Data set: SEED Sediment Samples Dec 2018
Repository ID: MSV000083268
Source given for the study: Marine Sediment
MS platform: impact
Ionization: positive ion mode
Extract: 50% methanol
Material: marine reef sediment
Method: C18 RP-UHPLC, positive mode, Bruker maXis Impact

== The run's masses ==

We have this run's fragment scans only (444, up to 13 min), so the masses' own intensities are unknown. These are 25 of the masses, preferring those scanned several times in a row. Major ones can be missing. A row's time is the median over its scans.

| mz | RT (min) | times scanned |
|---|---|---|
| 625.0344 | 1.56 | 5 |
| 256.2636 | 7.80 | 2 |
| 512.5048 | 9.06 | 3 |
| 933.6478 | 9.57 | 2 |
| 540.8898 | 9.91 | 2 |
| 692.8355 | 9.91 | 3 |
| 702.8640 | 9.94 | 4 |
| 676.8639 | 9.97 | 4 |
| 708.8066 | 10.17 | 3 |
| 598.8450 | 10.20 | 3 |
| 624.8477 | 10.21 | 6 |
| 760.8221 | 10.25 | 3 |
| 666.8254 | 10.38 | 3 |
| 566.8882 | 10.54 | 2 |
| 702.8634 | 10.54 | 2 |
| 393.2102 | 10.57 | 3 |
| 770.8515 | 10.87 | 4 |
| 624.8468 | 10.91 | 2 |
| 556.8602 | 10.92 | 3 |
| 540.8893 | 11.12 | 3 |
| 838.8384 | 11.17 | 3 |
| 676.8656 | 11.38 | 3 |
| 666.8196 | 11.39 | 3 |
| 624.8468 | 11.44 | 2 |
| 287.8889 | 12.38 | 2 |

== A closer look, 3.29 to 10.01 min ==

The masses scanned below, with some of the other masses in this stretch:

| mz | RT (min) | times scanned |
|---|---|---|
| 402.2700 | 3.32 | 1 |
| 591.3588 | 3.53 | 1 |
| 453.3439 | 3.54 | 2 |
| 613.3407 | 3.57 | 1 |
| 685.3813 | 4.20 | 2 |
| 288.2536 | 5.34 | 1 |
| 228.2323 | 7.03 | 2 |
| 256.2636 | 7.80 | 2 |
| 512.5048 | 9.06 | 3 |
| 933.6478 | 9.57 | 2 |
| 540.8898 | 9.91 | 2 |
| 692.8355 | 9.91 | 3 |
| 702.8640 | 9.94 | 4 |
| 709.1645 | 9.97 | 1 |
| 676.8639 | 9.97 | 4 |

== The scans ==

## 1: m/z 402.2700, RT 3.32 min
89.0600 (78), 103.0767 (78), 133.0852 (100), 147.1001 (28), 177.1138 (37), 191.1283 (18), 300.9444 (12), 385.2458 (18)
Composition C17H40NO9+; not identified further. Confidence 1.00. Class: Organooxygen compounds.
Annotated peaks: 89.0600 = C4H9O2+; 133.0852 = C6H13O3+; 177.1138 = C11H15NO+•; 191.1283 = C9H19O4+

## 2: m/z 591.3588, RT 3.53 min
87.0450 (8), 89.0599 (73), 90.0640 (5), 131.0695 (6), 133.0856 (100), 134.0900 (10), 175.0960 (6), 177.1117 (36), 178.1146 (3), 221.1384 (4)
C26H54O14, seen as [M+H]+. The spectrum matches HO-PEG13-OH, OCCOCCOCCOCCOCCOCCOCCOCCOCCOCCOCCOCCOCCO (MSI level 2).
Annotated peaks: 89.0599 = C4H9O2+ (piece *CCOCCO); 131.0695 = C6H11O3+; 133.0856 = C6H13O3+ (piece *CCOCCOCCO); 175.0960 = C8H15O4+; 177.1117 = C8H17O4+ (piece *CCOCCOCCOCCO); 221.1384 = C10H21O5+ (piece *CCOCCOCCOCCOCCO)

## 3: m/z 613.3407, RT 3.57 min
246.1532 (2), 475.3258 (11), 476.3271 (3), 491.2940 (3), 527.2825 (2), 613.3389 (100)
Appears at about the same time as scan 2, and together they fit one molecule, C26H54O14, as [M+H]+ there and [M+Na]+ here. C26H54O14, seen as [M+Na]+; assigned to HO-PEG13-OH, OCCOCCOCCOCCOCCOCCOCCOCCOCCOCCOCCOCCOCCO. Confidence 0.90. Class: Organooxygen compounds. Another ion of the same compound would help confirm this.
Annotated peaks: 475.3258 = C25H47O8+; 613.3389 = precursor

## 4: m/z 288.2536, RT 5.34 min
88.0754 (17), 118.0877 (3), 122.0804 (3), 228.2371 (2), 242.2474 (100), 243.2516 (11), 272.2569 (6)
Likely formula C16H33NO3 ([M+H]+, ion C16H34NO3+). Confidence 0.97. Class: Carboxylic acids and derivatives.
Structure candidates for C16H33NO3 [M+H]+, most likely first: 2-[dodecyl(2-hydroxyethyl)amino]acetic acid, CCCCCCCCCCCCN(CCO)CC(=O)O, p=12%; something else, p=88%
Annotated peaks: 88.0754 = C4H10NO+; 242.2474 = C15H32NO+ loss of CH2O2

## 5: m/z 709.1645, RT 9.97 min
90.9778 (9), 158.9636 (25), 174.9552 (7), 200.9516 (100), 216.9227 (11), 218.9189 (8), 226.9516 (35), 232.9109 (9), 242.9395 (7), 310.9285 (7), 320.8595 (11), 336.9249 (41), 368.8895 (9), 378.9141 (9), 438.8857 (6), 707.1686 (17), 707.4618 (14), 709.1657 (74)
Level 4: C30H36BrFN8O4 | [M+K]+.
Annotated peaks: 218.9189 = C5HBrFN2O2+; 232.9109 = C7H3BrKN2+; 709.1657 = precursor

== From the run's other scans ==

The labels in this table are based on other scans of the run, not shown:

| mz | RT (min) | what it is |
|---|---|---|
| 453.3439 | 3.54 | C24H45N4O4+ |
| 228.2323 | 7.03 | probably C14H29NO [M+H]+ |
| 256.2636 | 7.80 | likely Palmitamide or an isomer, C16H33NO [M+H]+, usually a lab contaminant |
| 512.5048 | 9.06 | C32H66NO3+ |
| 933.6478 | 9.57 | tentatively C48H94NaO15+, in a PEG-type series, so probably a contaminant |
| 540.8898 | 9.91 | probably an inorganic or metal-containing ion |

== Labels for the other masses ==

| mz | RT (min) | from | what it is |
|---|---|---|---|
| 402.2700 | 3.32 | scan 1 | C17H40NO9+ |
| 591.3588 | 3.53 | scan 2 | putatively HO-PEG13-OH, C26H54O14 [M+H]+, usually a lab contaminant |
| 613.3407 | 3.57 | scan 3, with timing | probably [M+Na]+ of the molecule that gives 591.3588 (putatively HO-PEG13-OH), usually a lab contaminant |
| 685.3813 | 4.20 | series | probably an ethoxylated polymer, one of a series with steps of C2H4O |
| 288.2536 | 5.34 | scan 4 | probably C16H33NO3 [M+H]+ |
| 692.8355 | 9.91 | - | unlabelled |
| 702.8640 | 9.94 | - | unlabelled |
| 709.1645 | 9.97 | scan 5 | probably C30H36BrFN8O4 [M+K]+ |
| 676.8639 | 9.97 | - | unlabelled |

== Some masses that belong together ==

- At 3.53 min, 2 masses probably come from one molecule, putatively HO-PEG13-OH (C26H54O14), usually a lab contaminant: 591.3588 [M+H]+ and 613.3407 [M+Na]+.